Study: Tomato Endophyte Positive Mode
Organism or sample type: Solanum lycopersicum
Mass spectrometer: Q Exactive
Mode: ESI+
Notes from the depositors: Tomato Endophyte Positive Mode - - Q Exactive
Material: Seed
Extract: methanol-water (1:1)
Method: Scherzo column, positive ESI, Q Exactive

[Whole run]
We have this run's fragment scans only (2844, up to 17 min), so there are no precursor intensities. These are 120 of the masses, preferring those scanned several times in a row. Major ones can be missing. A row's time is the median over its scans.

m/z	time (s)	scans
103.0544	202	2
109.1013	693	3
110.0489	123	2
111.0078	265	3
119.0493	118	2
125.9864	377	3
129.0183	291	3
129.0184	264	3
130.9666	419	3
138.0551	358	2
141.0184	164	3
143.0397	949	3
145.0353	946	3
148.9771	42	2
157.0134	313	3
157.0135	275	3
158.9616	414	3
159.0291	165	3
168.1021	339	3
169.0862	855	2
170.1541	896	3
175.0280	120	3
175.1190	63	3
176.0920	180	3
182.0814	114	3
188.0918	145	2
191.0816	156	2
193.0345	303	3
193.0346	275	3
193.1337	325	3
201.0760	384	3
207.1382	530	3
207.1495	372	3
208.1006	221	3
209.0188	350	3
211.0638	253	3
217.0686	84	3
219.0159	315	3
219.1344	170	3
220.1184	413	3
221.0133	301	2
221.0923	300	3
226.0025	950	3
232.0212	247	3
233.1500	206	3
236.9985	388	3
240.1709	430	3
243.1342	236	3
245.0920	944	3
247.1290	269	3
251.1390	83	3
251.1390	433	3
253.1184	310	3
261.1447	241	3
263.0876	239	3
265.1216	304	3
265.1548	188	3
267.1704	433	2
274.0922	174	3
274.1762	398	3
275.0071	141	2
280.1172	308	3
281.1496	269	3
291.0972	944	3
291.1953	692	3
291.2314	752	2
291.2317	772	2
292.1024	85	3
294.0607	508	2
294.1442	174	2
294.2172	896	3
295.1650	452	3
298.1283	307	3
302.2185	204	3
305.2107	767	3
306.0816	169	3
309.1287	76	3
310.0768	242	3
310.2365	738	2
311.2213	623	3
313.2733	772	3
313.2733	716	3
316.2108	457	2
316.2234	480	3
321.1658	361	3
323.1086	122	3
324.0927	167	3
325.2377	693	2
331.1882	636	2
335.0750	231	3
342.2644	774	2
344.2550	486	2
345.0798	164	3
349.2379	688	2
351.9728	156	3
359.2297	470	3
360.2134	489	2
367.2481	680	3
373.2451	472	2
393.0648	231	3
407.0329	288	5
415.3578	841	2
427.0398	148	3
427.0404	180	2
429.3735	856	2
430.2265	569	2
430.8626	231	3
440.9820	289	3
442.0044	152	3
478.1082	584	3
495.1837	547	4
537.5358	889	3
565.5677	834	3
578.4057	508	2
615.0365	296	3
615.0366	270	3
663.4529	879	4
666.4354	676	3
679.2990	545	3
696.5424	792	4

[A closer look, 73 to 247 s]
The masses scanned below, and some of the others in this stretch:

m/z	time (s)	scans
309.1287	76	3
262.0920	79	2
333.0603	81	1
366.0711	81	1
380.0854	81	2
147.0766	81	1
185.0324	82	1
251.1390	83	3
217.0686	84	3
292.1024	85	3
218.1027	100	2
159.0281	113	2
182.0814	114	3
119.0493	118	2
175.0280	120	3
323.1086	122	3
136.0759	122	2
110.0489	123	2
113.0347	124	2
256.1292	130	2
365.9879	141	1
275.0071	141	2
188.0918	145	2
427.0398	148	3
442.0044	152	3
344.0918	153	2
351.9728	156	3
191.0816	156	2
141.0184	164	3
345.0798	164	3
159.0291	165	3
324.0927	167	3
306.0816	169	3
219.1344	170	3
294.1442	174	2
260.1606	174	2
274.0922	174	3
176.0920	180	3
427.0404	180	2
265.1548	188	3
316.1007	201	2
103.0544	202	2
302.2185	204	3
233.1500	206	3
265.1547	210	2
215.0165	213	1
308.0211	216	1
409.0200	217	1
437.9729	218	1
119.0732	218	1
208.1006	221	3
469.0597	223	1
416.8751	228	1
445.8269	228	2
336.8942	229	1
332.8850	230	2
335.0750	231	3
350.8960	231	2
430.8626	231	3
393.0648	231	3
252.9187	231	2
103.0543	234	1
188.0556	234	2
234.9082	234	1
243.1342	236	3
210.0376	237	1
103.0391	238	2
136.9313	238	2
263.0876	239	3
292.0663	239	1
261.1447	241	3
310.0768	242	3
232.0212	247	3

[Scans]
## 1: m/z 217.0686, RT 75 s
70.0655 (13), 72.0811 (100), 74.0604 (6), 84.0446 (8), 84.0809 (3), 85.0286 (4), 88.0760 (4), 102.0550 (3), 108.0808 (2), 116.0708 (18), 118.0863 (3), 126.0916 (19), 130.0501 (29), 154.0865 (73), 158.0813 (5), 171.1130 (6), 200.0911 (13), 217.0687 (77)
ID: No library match. Formula: undetermined. Small ions: 84.0446 C4H6NO+, 74.0604 C3H8NO+, 70.0655 C4H8N+.

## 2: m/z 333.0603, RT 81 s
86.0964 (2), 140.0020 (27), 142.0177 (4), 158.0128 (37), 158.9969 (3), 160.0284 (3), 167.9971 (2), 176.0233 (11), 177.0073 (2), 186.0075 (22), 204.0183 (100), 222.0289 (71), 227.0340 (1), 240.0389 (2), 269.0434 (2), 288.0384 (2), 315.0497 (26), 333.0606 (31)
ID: Likely metal adduct ion. Confidence 0.72.

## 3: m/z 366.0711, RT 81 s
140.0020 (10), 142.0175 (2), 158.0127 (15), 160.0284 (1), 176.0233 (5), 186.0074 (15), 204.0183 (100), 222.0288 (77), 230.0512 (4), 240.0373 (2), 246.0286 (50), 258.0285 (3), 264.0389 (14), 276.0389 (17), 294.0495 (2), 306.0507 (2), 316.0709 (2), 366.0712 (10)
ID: Likely metal adduct ion. Confidence 0.74.

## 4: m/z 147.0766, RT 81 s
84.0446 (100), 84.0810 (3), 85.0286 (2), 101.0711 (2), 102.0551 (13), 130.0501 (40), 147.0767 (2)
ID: Level 2: Glutamine | C5H10N2O3 | [M+H]+ | N=C(O)CCC(N)C(=O)O.
Fragment ions:
147.0767 C5H11N2O3+ precursor
130.0501 C5H8NO3+ (NH3 lost)
102.0551 C4H8NO2+ (CH3NO lost)
101.0711 C4H9N2O+ (CH2O2 lost)
85.0286 C4H5O2+ (CH6N2O lost)
84.0446 C4H6NO+ (CH5NO2 lost)

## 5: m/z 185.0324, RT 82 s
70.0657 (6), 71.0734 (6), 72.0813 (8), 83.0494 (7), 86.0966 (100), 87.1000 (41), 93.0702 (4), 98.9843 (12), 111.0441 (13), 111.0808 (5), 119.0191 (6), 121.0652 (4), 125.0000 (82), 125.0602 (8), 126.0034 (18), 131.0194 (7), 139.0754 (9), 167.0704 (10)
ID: Elutes with scan 4, and the two masses fit one molecule, C5H10N2O3, as [M+H]+ there and [M+K]+ here. The ion is then C5H10KN2O3+.

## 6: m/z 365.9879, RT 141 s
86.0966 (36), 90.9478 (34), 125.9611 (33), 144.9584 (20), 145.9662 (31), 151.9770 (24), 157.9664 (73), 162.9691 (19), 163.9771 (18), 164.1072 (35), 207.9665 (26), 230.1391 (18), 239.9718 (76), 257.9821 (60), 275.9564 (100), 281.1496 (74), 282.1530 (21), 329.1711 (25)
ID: Likely iron adduct ion: FeC10H14O11+. Confidence 0.83.

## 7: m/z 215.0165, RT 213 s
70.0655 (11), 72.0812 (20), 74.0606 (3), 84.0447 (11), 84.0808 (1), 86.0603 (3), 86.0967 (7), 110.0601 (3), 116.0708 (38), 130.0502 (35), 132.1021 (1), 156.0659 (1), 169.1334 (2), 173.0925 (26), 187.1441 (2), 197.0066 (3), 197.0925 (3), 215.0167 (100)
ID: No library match. Formula: undetermined.

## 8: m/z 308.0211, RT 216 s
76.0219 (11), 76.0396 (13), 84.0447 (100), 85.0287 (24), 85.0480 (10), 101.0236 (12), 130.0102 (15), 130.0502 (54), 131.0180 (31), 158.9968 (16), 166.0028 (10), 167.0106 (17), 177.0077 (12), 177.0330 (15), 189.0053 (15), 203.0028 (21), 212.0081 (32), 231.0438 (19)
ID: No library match. Formula: undetermined. Small ions: 101.0236 C4H5O3+, 85.0287 C4H5O2+, 84.0447 C4H6NO+, 76.0396 C2H6NO2+. Commonly read as 84.0447 (glutamate or glutamine fragment), though other structures fit.

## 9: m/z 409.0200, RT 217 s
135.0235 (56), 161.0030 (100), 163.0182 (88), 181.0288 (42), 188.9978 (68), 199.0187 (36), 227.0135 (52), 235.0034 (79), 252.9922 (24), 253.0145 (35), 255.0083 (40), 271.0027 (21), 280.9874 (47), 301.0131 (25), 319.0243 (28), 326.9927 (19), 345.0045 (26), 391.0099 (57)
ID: Likely metal adduct ion. Confidence 0.65.

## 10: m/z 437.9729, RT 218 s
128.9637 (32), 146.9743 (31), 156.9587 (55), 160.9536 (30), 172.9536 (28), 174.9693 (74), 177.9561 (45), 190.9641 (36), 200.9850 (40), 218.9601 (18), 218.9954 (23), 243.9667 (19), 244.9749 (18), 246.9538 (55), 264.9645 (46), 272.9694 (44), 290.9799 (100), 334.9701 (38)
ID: Likely inorganic or metal-containing ion. Confidence 0.80.

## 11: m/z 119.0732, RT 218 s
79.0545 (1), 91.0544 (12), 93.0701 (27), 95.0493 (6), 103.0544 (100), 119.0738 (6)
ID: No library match. Formula: undetermined. Small ions: 103.0544 C8H7+, 91.0544 C7H7+.

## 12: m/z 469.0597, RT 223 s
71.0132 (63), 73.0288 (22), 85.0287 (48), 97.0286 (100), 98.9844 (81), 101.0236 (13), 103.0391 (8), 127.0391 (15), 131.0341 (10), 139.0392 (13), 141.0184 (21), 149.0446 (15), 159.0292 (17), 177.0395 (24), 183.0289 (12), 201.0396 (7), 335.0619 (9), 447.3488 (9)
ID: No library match. Ranked ion formulas (unconfirmed): C17H18NaO14+, score 0.12. Small ions: 159.0292 C6H7O5+, 139.0392 C7H7O3+, 127.0391 C6H7O3+, 103.0391 C4H7O3+, 101.0236 C4H5O3+, 97.0286 C5H5O2+, 85.0287 C4H5O2+, 73.0288 C3H5O2+, 71.0132 C3H3O2+.

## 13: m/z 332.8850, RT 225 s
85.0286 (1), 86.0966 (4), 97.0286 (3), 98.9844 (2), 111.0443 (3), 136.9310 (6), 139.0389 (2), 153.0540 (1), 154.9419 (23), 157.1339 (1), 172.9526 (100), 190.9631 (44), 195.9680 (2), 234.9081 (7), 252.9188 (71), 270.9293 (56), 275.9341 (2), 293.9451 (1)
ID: Likely inorganic or metal-containing ion. Confidence 0.80.

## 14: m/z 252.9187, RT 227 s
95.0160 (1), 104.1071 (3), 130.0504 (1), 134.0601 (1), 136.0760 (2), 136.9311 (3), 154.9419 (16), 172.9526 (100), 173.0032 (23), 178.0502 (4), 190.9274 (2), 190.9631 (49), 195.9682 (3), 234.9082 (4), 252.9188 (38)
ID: Likely inorganic or metal-containing ion. Confidence 0.80.

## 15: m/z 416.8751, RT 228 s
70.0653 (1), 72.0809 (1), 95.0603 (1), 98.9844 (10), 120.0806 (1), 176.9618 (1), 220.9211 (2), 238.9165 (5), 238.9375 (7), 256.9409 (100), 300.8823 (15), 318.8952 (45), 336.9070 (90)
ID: Likely inorganic or metal-containing ion. Confidence 0.80.

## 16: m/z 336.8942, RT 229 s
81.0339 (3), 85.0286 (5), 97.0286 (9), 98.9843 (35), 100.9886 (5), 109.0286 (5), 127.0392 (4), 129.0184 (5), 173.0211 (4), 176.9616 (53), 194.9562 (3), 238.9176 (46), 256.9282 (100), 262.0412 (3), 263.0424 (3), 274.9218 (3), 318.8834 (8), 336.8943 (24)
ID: Likely inorganic or metal-containing ion. Confidence 0.80.

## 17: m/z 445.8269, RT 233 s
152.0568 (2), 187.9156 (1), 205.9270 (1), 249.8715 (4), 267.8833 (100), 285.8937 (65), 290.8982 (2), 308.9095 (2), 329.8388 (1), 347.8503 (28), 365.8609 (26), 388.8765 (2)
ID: Likely inorganic or metal-containing ion. Confidence 0.80.

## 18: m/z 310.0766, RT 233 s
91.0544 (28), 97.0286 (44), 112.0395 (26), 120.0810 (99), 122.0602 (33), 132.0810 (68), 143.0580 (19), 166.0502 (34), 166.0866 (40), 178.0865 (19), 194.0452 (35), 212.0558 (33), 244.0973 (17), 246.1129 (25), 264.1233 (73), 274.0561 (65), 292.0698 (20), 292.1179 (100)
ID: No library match. Formula: undetermined. Neutral losses: 2 H2O to 274.0561. Small ions: 132.0810 C9H10N+, 122.0602 C7H8NO+, 120.0810 C8H10N+, 112.0395 C5H6NO2+, 97.0286 C5H5O2+, 91.0544 C7H7+. Commonly read as 120.0810 (phenylalanine immonium), 91.0544 (benzyl or tropylium), though other structures fit.

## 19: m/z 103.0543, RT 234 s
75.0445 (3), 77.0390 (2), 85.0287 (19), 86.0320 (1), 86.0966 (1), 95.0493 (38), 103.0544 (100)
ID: Tentative composition C8H7+. A better scan would help confirm this.

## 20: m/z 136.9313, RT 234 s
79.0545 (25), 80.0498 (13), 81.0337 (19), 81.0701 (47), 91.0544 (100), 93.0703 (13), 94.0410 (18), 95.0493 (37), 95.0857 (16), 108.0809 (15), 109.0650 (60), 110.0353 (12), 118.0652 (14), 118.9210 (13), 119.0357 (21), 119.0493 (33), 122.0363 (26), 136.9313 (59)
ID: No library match. Formula: undetermined. Neutral losses: H2O to 118.9210.

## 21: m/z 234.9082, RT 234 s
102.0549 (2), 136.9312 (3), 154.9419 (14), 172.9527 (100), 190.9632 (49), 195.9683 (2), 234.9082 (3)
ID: Likely inorganic or metal-containing ion. Confidence 0.80.

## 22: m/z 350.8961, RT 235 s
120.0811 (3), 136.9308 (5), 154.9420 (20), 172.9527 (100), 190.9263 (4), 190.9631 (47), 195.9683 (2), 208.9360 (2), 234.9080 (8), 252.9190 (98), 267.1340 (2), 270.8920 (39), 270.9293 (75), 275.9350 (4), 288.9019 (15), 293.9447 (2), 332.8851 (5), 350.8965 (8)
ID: Likely inorganic or metal-containing ion. Confidence 0.80.

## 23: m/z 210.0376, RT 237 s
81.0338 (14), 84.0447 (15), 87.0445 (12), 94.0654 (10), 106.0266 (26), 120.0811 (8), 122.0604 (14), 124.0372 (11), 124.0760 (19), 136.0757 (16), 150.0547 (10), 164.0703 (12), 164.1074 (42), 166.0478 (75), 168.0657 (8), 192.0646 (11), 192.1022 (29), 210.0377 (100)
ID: Likely formula C7H9NO5 ([M+Na]+, ion C7H9NNaO5+). Confidence 0.77.
Fragment ions:
210.0377 C7H9NNaO5+ precursor
166.0478 C6H9NNaO3+ (CO2 lost)
124.0372 C4H7NNaO2+ (C3H2O3 lost)
106.0266 C4H5NNaO+ (C3H4O4 lost)
87.0445 C4H7O2+ (C3H2NNaO3 lost)
84.0447 C4H6NO+ (C3H3NaO4 lost)
81.0338 C5H5O+ (C2H4NNaO4 lost)

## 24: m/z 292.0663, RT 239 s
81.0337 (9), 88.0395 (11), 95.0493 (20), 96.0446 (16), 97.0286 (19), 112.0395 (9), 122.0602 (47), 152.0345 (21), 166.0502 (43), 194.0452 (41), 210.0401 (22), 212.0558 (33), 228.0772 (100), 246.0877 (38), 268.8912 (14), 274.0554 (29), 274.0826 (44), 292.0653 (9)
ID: Tentative composition C10H14NO9+. Confidence 0.53.
Fragment ions:
292.0653 C10H14NO9+ precursor
274.0554 C10H12NO8+ (H2O lost)
212.0558 C9H10NO5+ (CH4O4 lost)
210.0401 C9H8NO5+
194.0452 C9H8NO4+
166.0502 C8H8NO3+ (C2H6O6 lost)
152.0345 C7H6NO3+ (C3H8O6 lost)
122.0602 C7H8NO+ (C3H6O8 lost)
112.0395 C5H6NO2+ (C5H8O7 lost)
97.0286 C5H5O2+ (C5H9NO7 lost)
96.0446 C5H6NO+ (C5H8O8 lost)
95.0493 C6H7O+ (C4H7NO8 lost)
88.0395 C3H6NO2+
81.0337 C5H5O+

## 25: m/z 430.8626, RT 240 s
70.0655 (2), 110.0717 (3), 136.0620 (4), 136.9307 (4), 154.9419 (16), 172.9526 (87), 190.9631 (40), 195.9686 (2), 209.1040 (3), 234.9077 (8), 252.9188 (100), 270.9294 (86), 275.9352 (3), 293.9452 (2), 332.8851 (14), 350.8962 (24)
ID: Likely inorganic or metal-containing ion. Confidence 0.80.

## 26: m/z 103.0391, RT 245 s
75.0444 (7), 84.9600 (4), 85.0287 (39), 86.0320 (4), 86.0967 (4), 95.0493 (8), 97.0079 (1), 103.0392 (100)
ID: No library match. Formula: undetermined. Neutral losses: H2O to 85.0287, CO to 75.0444. Small ions: 85.0287 C4H5O2+, 75.0444 C3H7O2+.

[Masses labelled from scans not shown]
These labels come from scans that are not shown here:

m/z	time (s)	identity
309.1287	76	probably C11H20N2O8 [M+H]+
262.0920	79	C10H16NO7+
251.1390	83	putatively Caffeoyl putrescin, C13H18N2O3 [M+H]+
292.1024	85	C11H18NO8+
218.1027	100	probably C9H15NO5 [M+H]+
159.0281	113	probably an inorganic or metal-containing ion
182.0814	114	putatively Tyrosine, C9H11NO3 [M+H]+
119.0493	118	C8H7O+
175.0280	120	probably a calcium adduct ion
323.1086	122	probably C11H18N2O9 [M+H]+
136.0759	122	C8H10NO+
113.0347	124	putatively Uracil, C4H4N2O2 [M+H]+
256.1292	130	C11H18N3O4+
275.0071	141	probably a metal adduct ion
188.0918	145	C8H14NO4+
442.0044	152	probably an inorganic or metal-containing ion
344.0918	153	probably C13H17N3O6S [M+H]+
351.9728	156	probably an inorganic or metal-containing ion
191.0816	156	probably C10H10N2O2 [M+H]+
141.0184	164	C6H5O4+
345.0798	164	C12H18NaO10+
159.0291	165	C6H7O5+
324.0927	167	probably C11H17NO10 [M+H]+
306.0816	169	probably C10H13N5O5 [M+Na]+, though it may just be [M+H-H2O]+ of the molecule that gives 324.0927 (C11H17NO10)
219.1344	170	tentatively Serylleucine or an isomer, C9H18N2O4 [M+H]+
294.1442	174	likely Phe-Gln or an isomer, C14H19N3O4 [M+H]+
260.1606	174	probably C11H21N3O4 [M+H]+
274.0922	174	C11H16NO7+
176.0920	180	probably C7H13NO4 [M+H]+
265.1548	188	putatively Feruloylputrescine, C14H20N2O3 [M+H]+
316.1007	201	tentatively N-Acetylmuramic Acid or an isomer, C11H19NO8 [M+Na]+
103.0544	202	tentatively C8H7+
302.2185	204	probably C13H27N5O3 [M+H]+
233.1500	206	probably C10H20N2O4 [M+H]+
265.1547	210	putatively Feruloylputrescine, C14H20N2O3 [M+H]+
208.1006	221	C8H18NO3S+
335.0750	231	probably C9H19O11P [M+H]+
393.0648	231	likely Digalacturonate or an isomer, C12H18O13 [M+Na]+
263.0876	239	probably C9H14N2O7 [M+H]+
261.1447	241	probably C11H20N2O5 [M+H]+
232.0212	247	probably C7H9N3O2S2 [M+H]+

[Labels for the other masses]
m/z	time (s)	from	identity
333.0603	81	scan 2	probably a metal adduct ion
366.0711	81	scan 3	probably a metal adduct ion
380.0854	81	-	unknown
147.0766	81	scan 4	putatively Glutamine, C5H10N2O3 [M+H]+
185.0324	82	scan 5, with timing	probably [M+K]+ of the molecule that gives 147.0766 (putatively Glutamine)
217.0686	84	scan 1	unknown
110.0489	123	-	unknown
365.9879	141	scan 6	probably an iron adduct ion
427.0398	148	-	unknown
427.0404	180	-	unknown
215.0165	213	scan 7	unknown
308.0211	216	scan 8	unknown
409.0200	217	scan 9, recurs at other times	probably a metal adduct ion (perhaps background, or a peak's tail)
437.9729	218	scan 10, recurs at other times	probably an inorganic or metal-containing ion (perhaps background, or a peak's tail)
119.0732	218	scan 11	unknown
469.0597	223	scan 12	unknown
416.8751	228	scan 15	probably an inorganic or metal-containing ion
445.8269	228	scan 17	probably an inorganic or metal-containing ion
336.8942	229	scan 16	probably an inorganic or metal-containing ion
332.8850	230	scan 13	probably an inorganic or metal-containing ion
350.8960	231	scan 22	probably an inorganic or metal-containing ion
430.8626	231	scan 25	probably an inorganic or metal-containing ion
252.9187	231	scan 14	probably an inorganic or metal-containing ion
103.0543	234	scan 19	tentatively C8H7+
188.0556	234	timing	probably [M+H]+ of the molecule that gives 210.0376 (C7H9NO5)
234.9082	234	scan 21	probably an inorganic or metal-containing ion
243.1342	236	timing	probably [M+H-H2O]+ of the molecule that gives 261.1447 (C11H20N2O5)
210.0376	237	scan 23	probably C7H9NO5 [M+Na]+
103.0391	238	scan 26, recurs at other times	unknown (perhaps background, or a peak's tail)
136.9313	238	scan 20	unknown
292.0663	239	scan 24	tentatively C10H14NO9+
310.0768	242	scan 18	unknown

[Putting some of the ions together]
- At 81 s, 2 masses probably come from one molecule, putatively Glutamine (C5H10N2O3): 147.0766 [M+H]+ and 185.0324 [M+K]+.
- At 237 s, 2 masses probably come from one molecule, C7H9NO5: 210.0376 [M+Na]+ and 188.0556 [M+H]+.
- At 241 s, 2 masses probably come from one molecule, C11H20N2O5: 261.1447 [M+H]+ and 243.1342 [M+H-H2O]+.